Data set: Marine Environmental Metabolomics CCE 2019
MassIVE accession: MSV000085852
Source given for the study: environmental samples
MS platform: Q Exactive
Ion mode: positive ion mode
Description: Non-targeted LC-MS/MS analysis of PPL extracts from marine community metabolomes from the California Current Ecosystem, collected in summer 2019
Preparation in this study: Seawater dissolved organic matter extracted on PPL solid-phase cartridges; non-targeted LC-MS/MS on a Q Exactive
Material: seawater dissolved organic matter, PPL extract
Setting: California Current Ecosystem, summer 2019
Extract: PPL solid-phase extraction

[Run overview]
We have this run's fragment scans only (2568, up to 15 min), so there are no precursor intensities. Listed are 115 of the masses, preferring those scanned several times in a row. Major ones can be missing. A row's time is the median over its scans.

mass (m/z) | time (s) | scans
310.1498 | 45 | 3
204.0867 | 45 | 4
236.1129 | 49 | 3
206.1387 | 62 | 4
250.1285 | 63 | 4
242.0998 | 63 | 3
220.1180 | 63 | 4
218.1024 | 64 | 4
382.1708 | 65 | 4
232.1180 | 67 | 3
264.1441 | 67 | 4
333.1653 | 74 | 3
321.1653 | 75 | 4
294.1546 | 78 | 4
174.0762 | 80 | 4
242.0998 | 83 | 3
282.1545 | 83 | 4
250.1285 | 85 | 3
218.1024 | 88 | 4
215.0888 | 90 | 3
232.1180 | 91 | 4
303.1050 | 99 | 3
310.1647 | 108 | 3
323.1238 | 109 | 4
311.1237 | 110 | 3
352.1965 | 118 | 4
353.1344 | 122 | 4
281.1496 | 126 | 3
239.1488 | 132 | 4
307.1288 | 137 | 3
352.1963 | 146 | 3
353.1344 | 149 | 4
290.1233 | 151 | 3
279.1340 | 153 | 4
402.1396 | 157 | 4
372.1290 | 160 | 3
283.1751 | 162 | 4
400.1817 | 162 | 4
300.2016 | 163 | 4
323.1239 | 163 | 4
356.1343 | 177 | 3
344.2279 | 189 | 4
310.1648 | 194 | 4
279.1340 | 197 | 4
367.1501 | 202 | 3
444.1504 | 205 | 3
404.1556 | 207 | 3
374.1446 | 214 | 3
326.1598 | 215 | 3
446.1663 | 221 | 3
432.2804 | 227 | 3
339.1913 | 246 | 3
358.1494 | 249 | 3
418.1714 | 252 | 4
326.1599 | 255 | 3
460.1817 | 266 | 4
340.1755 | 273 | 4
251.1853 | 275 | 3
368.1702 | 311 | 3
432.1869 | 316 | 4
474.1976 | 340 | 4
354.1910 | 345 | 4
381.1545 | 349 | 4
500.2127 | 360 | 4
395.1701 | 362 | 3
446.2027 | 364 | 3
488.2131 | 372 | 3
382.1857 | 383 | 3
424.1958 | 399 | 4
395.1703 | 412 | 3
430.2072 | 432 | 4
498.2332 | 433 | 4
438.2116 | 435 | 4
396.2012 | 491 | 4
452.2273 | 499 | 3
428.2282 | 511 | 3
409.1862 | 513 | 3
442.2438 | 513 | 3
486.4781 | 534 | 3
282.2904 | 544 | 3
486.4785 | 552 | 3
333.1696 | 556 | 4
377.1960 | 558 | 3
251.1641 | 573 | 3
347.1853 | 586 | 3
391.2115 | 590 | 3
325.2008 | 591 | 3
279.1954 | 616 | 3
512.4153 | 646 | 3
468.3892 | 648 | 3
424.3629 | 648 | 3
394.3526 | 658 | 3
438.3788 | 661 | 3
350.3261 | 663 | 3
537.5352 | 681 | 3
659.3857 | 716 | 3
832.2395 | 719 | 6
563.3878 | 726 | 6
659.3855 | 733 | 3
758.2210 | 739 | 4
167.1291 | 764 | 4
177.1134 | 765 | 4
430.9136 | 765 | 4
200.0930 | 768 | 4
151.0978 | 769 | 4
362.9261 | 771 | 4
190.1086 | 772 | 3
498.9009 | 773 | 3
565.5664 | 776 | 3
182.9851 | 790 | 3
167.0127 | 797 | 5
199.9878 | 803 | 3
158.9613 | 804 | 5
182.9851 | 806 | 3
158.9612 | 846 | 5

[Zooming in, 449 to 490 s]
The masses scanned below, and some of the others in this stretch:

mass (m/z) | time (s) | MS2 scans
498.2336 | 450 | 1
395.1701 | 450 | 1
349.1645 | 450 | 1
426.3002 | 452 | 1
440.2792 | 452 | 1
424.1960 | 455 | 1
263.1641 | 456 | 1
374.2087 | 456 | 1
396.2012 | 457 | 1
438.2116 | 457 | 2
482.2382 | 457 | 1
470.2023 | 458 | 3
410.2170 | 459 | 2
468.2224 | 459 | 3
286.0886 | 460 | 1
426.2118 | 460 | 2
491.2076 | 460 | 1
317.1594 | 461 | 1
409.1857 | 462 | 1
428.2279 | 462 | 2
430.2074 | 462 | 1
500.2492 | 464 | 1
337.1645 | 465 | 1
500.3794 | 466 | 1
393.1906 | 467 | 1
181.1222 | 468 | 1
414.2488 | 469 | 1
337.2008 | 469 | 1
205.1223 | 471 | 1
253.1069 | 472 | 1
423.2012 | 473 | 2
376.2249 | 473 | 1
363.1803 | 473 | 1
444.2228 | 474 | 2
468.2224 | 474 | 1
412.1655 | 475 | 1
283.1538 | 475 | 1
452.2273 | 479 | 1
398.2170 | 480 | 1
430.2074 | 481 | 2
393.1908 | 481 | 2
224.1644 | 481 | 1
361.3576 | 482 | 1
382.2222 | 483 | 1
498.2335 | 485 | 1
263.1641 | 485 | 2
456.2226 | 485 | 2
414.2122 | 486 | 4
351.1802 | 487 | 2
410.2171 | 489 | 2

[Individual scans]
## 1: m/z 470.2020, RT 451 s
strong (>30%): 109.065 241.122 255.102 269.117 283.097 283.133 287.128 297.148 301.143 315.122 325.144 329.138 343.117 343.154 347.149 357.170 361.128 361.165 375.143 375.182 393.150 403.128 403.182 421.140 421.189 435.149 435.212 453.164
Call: C22H32NO10+; most likely C22H28O10 as [M+NH4]+. No structure assigned.

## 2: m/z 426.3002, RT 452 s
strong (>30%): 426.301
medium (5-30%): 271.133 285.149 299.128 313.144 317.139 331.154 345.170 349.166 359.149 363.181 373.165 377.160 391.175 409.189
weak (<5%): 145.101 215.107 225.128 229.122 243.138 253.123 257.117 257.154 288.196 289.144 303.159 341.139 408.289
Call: No confident match or formula.

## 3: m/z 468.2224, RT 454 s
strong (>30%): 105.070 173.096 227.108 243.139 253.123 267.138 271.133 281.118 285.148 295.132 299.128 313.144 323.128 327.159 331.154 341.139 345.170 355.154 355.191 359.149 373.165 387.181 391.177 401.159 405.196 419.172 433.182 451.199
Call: C23H34NO9+; most likely C23H30O9 as [M+NH4]+. No structure assigned.

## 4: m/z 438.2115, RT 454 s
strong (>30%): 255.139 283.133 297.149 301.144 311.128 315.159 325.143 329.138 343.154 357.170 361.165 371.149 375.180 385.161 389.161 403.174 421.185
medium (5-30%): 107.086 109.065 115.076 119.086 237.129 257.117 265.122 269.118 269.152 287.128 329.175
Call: C22H32NO8+; most likely C22H28O8 as [M+NH4]+. No structure assigned.
Assigned peaks: 389.161: C21H25O7+; 375.180: C21H27O6+ (loss of CH5NO2); 361.165: C20H25O6+ (loss of C2H7NO2); 357.170: C21H25O5+; 343.154: C20H23O5+; 329.175: C20H25O4+ (loss of C2H7NO4); 329.138: C19H21O5+; 315.159: C19H23O4+ (loss of C3H9NO4); 311.128: C19H19O4+; 301.144: C18H21O4+ (loss of C4H11NO4); 297.149: C19H21O3+; 255.139: C17H19O2+ (loss of C5H13NO6); 237.129: C17H17O+; 119.086: C9H11+; 115.076: C6H11O2+; 109.065: C7H9O+; 107.086: C8H11+

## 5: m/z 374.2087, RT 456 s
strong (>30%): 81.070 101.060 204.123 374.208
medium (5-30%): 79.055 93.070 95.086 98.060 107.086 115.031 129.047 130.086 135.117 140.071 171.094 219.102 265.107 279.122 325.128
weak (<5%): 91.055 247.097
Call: Small ions: 140.071 C7H10NO2+, 135.117 C10H15+, 130.086 C6H12NO2+, 107.086 C8H11+, 101.060 C5H9O2+, 98.060 C5H8NO+, 95.086 C7H11+, 93.070 C7H9+, 81.070 C6H9+, 79.055 C6H7+. Formula candidates: C18H33NO5P+, score 0.09.

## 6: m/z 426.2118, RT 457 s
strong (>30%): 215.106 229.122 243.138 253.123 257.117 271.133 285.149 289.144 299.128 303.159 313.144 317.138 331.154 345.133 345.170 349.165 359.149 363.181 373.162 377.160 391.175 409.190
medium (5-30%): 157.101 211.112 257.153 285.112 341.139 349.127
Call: C21H32NO8+; most likely C21H28O8 as [M+NH4]+. No structure assigned.
Assigned peaks: 377.160: C20H25O7+; 363.181: C20H27O6+ (loss of CH5NO2); 359.149: C20H23O6+; 349.165: C19H25O6+ (loss of C2H7NO2); 345.170: C20H25O5+; 341.139: C20H21O5+; 331.154: C19H23O5+; 317.138: C18H21O5+; 313.144: C19H21O4+; 303.159: C18H23O4+ (loss of C3H9NO4); 299.128: C18H19O4+; 289.144: C17H21O4+ (loss of C4H11NO4); 285.149: C18H21O3+; 243.138: C16H19O2+ (loss of C5H13NO6); 229.122: C15H17O2+ (loss of C6H15NO6); 215.106: C14H15O2+; 211.112: C15H15O+; 157.101: C12H13+

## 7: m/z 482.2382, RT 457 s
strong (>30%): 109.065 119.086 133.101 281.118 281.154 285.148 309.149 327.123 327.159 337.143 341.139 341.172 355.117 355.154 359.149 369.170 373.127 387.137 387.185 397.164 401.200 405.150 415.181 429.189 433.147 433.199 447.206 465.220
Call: C24H36NO9+; most likely C24H32O9 as [M+NH4]+. No structure assigned.

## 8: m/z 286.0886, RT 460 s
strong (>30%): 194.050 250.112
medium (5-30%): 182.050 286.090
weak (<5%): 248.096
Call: C11H17ClN5S+; most likely C11H16ClN5S as [M+H]+. No structure assigned.
Assigned peaks: 286.090: precursor; 250.112: C11H16N5S+ (loss of HCl); 182.050: C6H8N5S+ (loss of C5H9Cl)

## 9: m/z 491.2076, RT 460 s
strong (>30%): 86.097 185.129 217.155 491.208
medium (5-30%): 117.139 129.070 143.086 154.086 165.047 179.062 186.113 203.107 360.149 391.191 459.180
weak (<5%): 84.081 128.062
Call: Ion formula probably C23H37Cl2N2O5+.
Assigned peaks: 491.208: precursor; 391.191: C22H30ClNO3+•; 217.155: C10H21N2O3+; 203.107: C13H15O2+; 186.113: C9H16NO3+; 185.129: C9H17N2O2+; 179.062: C11H12Cl+; 165.047: C10H10Cl+; 154.086: C8H12NO2+; 143.086: C11H11+; 129.070: C10H9+; 117.139: C6H17N2+; 86.097: C5H12N+; 84.081: C5H10N+

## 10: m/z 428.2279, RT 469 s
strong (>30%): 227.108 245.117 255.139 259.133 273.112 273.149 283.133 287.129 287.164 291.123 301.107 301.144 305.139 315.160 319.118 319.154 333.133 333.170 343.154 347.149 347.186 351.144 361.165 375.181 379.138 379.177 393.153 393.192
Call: C21H34NO8+; most likely C21H30O8 as [M+NH4]+. No structure assigned.
Assigned peaks: 393.192: C21H29O7+ (loss of H2O + NH3); 379.177: C20H27O7+; 375.181: C21H27O6+ (loss of 2 H2O + NH3); 361.165: C20H25O6+; 351.144: C18H23O7+; 347.186: C20H27O5+; 347.149: C19H23O6+; 343.154: C20H23O5+; 333.170: C19H25O5+; 333.133: C18H21O6+; 319.154: C18H23O5+; 315.160: C19H23O4+; 301.144: C18H21O4+; 287.164: C18H23O3+; 283.133: C18H19O3+; 227.108: C15H15O2+

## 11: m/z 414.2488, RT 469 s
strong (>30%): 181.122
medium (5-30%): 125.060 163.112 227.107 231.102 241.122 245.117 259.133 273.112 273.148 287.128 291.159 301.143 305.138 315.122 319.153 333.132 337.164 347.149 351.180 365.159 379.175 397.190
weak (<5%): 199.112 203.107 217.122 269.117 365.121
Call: C21H36NO7+; most likely C21H32O7 as [M+NH4]+. No structure assigned.
Assigned peaks: 351.180: C19H27O6+; 227.107: C15H15O2+; 217.122: C14H17O2+; 203.107: C13H15O2+; 199.112: C14H15O+; 181.122: C11H17O2+; 163.112: C11H15O+; 125.060: C7H9O2+

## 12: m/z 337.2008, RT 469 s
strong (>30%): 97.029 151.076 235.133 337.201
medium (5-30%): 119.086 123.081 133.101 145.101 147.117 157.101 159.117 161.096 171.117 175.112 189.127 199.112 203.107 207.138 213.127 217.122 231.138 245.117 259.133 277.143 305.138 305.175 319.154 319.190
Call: Composition C19H29O5+; not identified further.
Assigned peaks: 337.201: precursor; 277.143: C16H21O4+ (loss of C3H8O); 235.133: C14H19O3+ (loss of C5H10O2); 231.138: C15H19O2+ (loss of C4H10O3); 217.122: C14H17O2+ (loss of C5H12O3); 207.138: C13H19O2+ (loss of C6H10O3); 203.107: C13H15O2+ (loss of C6H14O3); 189.127: C13H17O+ (loss of C6H12O4); 175.112: C12H15O+ (loss of C7H14O4); 171.117: C13H15+ (loss of C6H14O5); 161.096: C11H13O+ (loss of C8H16O4); 159.117: C12H15+ (loss of C7H14O5); 157.101: C12H13+ (loss of C7H16O5); 151.076: C9H11O2+ (loss of C10H18O3); 147.117: C11H15+ (loss of C8H14O5); 145.101: C11H13+ (loss of C8H16O5); 133.101: C10H13+; 123.081: C8H11O+; 119.086: C9H11+; 97.029: C5H5O2+

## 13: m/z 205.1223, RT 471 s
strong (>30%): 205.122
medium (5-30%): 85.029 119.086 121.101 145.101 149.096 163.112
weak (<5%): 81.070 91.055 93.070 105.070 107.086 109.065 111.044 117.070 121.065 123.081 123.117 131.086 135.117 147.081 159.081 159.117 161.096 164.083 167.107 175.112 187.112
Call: Composition C13H17O2+; not identified further.
Assigned peaks: 205.122: precursor; 187.112: C13H15O+ (loss of H2O); 175.112: C12H15O+ (loss of CH2O); 167.107: C10H15O2+ (loss of C3H2); 163.112: C11H15O+ (loss of C2H2O); 161.096: C11H13O+ (loss of C2H4O); 159.117: C12H15+ (loss of CH2O2); 159.081: C11H11O+ (loss of C2H6O); 149.096: C10H13O+ (loss of C3H4O); 147.081: C10H11O+ (loss of C3H6O); 145.101: C11H13+ (loss of C2H4O2); 135.117: C10H15+ (loss of C3H2O2); 131.086: C10H11+ (loss of C3H6O2); 123.117: C9H15+ (loss of C4H2O2); 123.081: C8H11O+ (loss of C5H6O); 121.101: C9H13+ (loss of C4H4O2); 121.065: C8H9O+ (loss of C5H8O); 119.086: C9H11+ (loss of C4H6O2); 117.070: C9H9+ (loss of C4H8O2); 111.044: C6H7O2+ (loss of C7H10); 109.065: C7H9O+ (loss of C6H8O); 107.086: C8H11+ (loss of C5H6O2); 105.070: C8H9+ (loss of C5H8O2); 93.070: C7H9+ (loss of C6H8O2); 91.055: C7H7+ (loss of C6H10O2); 85.029: C4H5O2+ (loss of C9H12); 81.070: C6H9+ (loss of C7H8O2)

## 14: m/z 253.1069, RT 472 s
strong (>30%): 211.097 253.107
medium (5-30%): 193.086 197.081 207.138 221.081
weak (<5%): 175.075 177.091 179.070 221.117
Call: Composition C13H17O5+; not identified further.
Assigned peaks: 253.107: precursor; 221.081: C12H13O4+ (loss of CH4O); 211.097: C11H15O4+ (loss of C2H2O); 197.081: C10H13O4+ (loss of C3H4O); 193.086: C11H13O3+ (loss of C2H4O2); 179.070: C10H11O3+ (loss of C3H6O2); 177.091: C11H13O2+ (loss of C2H4O3); 175.075: C11H11O2+ (loss of C2H6O3)

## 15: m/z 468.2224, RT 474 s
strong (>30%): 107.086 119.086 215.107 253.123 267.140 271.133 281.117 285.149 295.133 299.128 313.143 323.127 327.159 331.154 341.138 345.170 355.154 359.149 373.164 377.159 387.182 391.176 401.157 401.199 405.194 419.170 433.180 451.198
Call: C23H34NO9+; most likely C23H30O9 as [M+NH4]+. No structure assigned.
Assigned peaks: 451.198: C23H31O9+ (loss of NH3); 419.170: C22H27O8+; 391.176: C21H27O7+ (loss of C2H7NO2); 387.182: C22H27O6+; 373.164: C21H25O6+; 345.170: C20H25O5+ (loss of C3H9NO4); 331.154: C19H23O5+ (loss of C4H11NO4); 327.159: C20H23O4+; 285.149: C18H21O3+ (loss of C5H13NO6); 271.133: C17H19O3+ (loss of C6H15NO6); 253.123: C17H17O2+; 215.107: C14H15O2+; 119.086: C9H11+; 107.086: C8H11+

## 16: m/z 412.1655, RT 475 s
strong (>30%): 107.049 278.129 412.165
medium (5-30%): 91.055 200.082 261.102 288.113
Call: Neutral formula C25H21N3O3 ([M+H]+); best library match Coelenteramide, SMILES O=C(Cc1ccc(O)cc1)Nc1ncc(-c2ccc(O)cc2)nc1Cc1ccccc1.
Assigned peaks: 412.165: precursor; 200.082: C11H10N3O+; 107.049: C7H7O+ hydroxybenzyl; 91.055: C7H7+ benzyl/tropylium

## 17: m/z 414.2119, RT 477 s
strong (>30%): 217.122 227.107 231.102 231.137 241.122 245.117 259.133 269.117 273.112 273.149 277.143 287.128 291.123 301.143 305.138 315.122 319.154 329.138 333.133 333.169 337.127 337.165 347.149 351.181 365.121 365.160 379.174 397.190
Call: Composition C20H32NO8+; not identified further.
Assigned peaks: 365.160: C19H25O7+; 351.181: C19H27O6+ (loss of CH5NO2); 347.149: C19H23O6+; 337.165: C18H25O6+ (loss of C2H7NO2); 319.154: C18H23O5+; 301.143: C18H21O4+; 287.128: C17H19O4+; 277.143: C16H21O4+ (loss of C4H11NO4); 273.149: C17H21O3+; 269.117: C17H17O3+; 227.107: C15H15O2+; 217.122: C14H17O2+ (loss of C6H15NO6)

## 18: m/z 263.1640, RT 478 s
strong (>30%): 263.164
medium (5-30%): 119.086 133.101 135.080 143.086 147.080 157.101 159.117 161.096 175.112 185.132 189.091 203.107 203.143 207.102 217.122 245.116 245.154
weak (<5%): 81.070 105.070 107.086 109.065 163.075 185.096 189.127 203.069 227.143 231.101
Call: Composition C16H23O3+; not identified further.
Assigned peaks: 263.164: precursor; 245.154: C16H21O2+ (loss of H2O); 227.143: C16H19O+ (loss of 2 H2O); 217.122: C14H17O2+ (loss of C2H6O); 207.102: C12H15O3+ (loss of C4H8); 203.143: C14H19O+ (loss of C2H4O2); 203.107: C13H15O2+ (loss of C3H8O); 189.091: C12H13O2+ (loss of C4H10O); 185.132: C14H17+ (loss of C2H6O3); 185.096: C13H13O+; 175.112: C12H15O+ (loss of C4H8O2); 163.075: C10H11O2+ (loss of C6H12O); 161.096: C11H13O+ (loss of C5H10O2); 159.117: C12H15+ (loss of C4H8O3); 157.101: C12H13+ (loss of C4H10O3); 147.080: C10H11O+ (loss of C6H12O2); 143.086: C11H11+ (loss of C5H12O3); 135.080: C9H11O+ (loss of C7H12O2); 133.101: C10H13+ (loss of C6H10O3); 119.086: C9H11+ (loss of C7H12O3); 109.065: C7H9O+ (loss of C9H14O2); 107.086: C8H11+ (loss of C8H12O3); 105.070: C8H9+ (loss of C8H14O3); 81.070: C6H9+ (loss of C10H14O3)

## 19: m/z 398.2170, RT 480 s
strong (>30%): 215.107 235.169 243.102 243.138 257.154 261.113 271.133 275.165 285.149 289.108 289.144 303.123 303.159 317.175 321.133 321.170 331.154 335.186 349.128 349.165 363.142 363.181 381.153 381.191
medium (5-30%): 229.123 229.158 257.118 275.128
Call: C20H32NO7+; most likely C20H28O7 as [M+NH4]+. No structure assigned.
Assigned peaks: 381.191: C20H29O7+ (loss of NH3); 363.181: C20H27O6+ (loss of H2O + NH3); 349.165: C19H25O6+; 335.186: C19H27O5+ (loss of CH5NO2); 331.154: C19H23O5+; 321.170: C18H25O5+ (loss of C2H7NO2); 321.133: C17H21O6+; 317.175: C19H25O4+; 303.159: C18H23O4+; 303.123: C17H19O5+; 289.144: C17H21O4+; 285.149: C18H21O3+; 275.165: C17H23O3+ (loss of C3H9NO4); 271.133: C17H19O3+; 257.154: C17H21O2+; 235.169: C15H23O2+ (loss of C5H9NO5); 215.107: C14H15O2+

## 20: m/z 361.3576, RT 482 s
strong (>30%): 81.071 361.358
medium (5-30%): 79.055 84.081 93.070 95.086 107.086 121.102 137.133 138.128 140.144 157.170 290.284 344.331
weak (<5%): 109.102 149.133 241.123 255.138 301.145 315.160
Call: C24H45N2+; most likely C24H44N2 as [M+H]+. No structure assigned.
Assigned peaks: 361.358: precursor; 344.331: C24H42N+ (loss of NH3); 290.284: C20H36N+ (loss of C4H9N); 157.170: C9H21N2+; 149.133: C11H17+; 140.144: C9H18N+; 138.128: C9H16N+; 137.133: C10H17+; 121.102: C9H13+; 109.102: C8H13+; 107.086: C8H11+; 95.086: C7H11+; 93.070: C7H9+; 84.081: C5H10N+; 81.071: C6H9+; 79.055: C6H7+
Ranked candidates for C24H44N2 [M+H]+: CC(C)=CCCC(C)=CCCC(C)=CCN(CC=C(C)C)CCCCN (in silico) (0.21); not listed (0.79)

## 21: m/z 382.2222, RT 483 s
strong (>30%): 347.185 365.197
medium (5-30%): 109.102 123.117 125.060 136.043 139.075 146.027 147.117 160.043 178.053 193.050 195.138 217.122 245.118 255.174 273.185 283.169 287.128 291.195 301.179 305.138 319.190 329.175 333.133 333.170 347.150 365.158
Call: C20H32NO6+; most likely C20H28O6 as [M+NH4]+. No structure assigned.
Assigned peaks: 365.197: C20H29O6+ (loss of NH3); 347.185: C20H27O5+ (loss of H2O + NH3); 333.170: C19H25O5+; 329.175: C20H25O4+ (loss of 2 H2O + NH3); 319.190: C19H27O4+ (loss of CH5NO2); 287.128: C17H19O4+; 283.169: C19H23O2+; 273.185: C18H25O2+ (loss of C2H7NO4); 255.174: C18H23O+; 217.122: C14H17O2+ (loss of C6H15NO4); 195.138: C12H19O2+ (loss of C8H13NO4); 193.050: C10H9O4+ (loss of C10H23NO2); 147.117: C11H15+; 139.075: C8H11O2+; 125.060: C7H9O2+; 123.117: C9H15+; 109.102: C8H13+

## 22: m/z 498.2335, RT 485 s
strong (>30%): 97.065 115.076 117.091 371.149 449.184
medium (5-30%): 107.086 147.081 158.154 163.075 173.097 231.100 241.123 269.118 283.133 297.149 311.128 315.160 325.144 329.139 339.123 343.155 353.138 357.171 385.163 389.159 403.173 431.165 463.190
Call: Composition C24H36NO10+; not identified further.
Assigned peaks: 389.159: C21H25O7+; 371.149: C21H23O6+; 357.171: C21H25O5+; 315.160: C19H23O4+ (loss of C5H13NO6); 269.118: C17H17O3+; 241.123: C16H17O2+; 173.097: C12H13O+; 163.075: C10H11O2+; 158.154: C9H20NO+; 147.081: C10H11O+; 117.091: C6H13O2+; 115.076: C6H11O2+; 107.086: C8H11+; 97.065: C6H9O+

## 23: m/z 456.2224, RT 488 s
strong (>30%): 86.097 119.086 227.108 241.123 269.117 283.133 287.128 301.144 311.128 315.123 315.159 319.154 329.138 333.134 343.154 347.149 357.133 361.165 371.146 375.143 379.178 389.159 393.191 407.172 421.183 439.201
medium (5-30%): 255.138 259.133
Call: Composition C22H34NO9+; not identified further.
Assigned peaks: 407.172: C21H27O8+; 393.191: C21H29O7+ (loss of CH5NO2); 361.165: C20H25O6+; 347.149: C19H23O6+; 343.154: C20H23O5+; 329.138: C19H21O5+; 319.154: C18H23O5+ (loss of C4H11NO4); 315.159: C19H23O4+; 311.128: C19H19O4+; 259.133: C16H19O3+ (loss of C6H15NO6); 241.123: C16H17O2+; 227.108: C15H15O2+; 119.086: C9H11+

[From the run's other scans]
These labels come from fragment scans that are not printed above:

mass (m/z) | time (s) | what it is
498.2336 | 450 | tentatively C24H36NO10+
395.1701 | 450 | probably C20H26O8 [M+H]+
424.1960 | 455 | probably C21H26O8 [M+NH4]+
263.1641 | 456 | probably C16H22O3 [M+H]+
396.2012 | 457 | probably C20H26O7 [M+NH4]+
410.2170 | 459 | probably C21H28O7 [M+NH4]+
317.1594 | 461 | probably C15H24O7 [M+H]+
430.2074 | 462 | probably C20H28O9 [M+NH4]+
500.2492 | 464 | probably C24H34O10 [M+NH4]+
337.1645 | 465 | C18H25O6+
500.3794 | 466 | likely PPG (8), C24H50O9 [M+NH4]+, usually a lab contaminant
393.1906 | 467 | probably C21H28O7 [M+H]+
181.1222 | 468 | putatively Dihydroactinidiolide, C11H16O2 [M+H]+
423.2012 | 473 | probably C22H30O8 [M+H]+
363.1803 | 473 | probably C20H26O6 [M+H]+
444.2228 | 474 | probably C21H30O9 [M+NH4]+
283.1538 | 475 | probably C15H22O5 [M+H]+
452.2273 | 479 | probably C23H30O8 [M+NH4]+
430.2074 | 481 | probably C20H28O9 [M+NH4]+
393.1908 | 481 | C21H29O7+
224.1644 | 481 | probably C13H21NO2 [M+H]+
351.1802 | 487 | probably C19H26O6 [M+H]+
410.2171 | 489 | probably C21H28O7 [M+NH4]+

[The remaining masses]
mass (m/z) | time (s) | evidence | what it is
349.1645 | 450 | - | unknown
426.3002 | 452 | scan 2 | unknown
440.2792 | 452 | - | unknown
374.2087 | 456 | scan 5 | unknown
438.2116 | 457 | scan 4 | probably C22H28O8 [M+NH4]+
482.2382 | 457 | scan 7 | probably C24H32O9 [M+NH4]+
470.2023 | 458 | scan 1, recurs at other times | probably C22H28O10 [M+NH4]+ (perhaps background, or a peak's tail)
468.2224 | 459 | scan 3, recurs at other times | probably C23H30O9 [M+NH4]+ (perhaps background, or a peak's tail)
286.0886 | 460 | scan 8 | probably C11H16ClN5S [M+H]+
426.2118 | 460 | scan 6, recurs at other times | probably C21H28O8 [M+NH4]+ (perhaps background, or a peak's tail)
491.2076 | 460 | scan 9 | tentatively C23H37Cl2N2O5+
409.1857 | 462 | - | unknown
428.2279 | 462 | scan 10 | probably C21H30O8 [M+NH4]+
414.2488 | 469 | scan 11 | probably C21H32O7 [M+NH4]+
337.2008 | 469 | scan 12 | C19H29O5+
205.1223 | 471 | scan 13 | C13H17O2+
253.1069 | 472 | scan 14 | C13H17O5+
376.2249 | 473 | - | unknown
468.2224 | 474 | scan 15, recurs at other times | probably C23H30O9 [M+NH4]+ (perhaps background, or a peak's tail)
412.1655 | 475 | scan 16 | putatively Coelenteramide, C25H21N3O3 [M+H]+
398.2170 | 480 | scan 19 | probably C20H28O7 [M+NH4]+
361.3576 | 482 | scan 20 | probably C24H44N2 [M+H]+
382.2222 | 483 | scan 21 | probably C20H28O6 [M+NH4]+
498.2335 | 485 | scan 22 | C24H36NO10+
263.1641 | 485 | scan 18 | C16H23O3+
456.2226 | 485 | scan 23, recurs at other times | C22H34NO9+ (perhaps background, or a peak's tail)
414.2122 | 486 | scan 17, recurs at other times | C20H32NO8+ (perhaps background, or a peak's tail)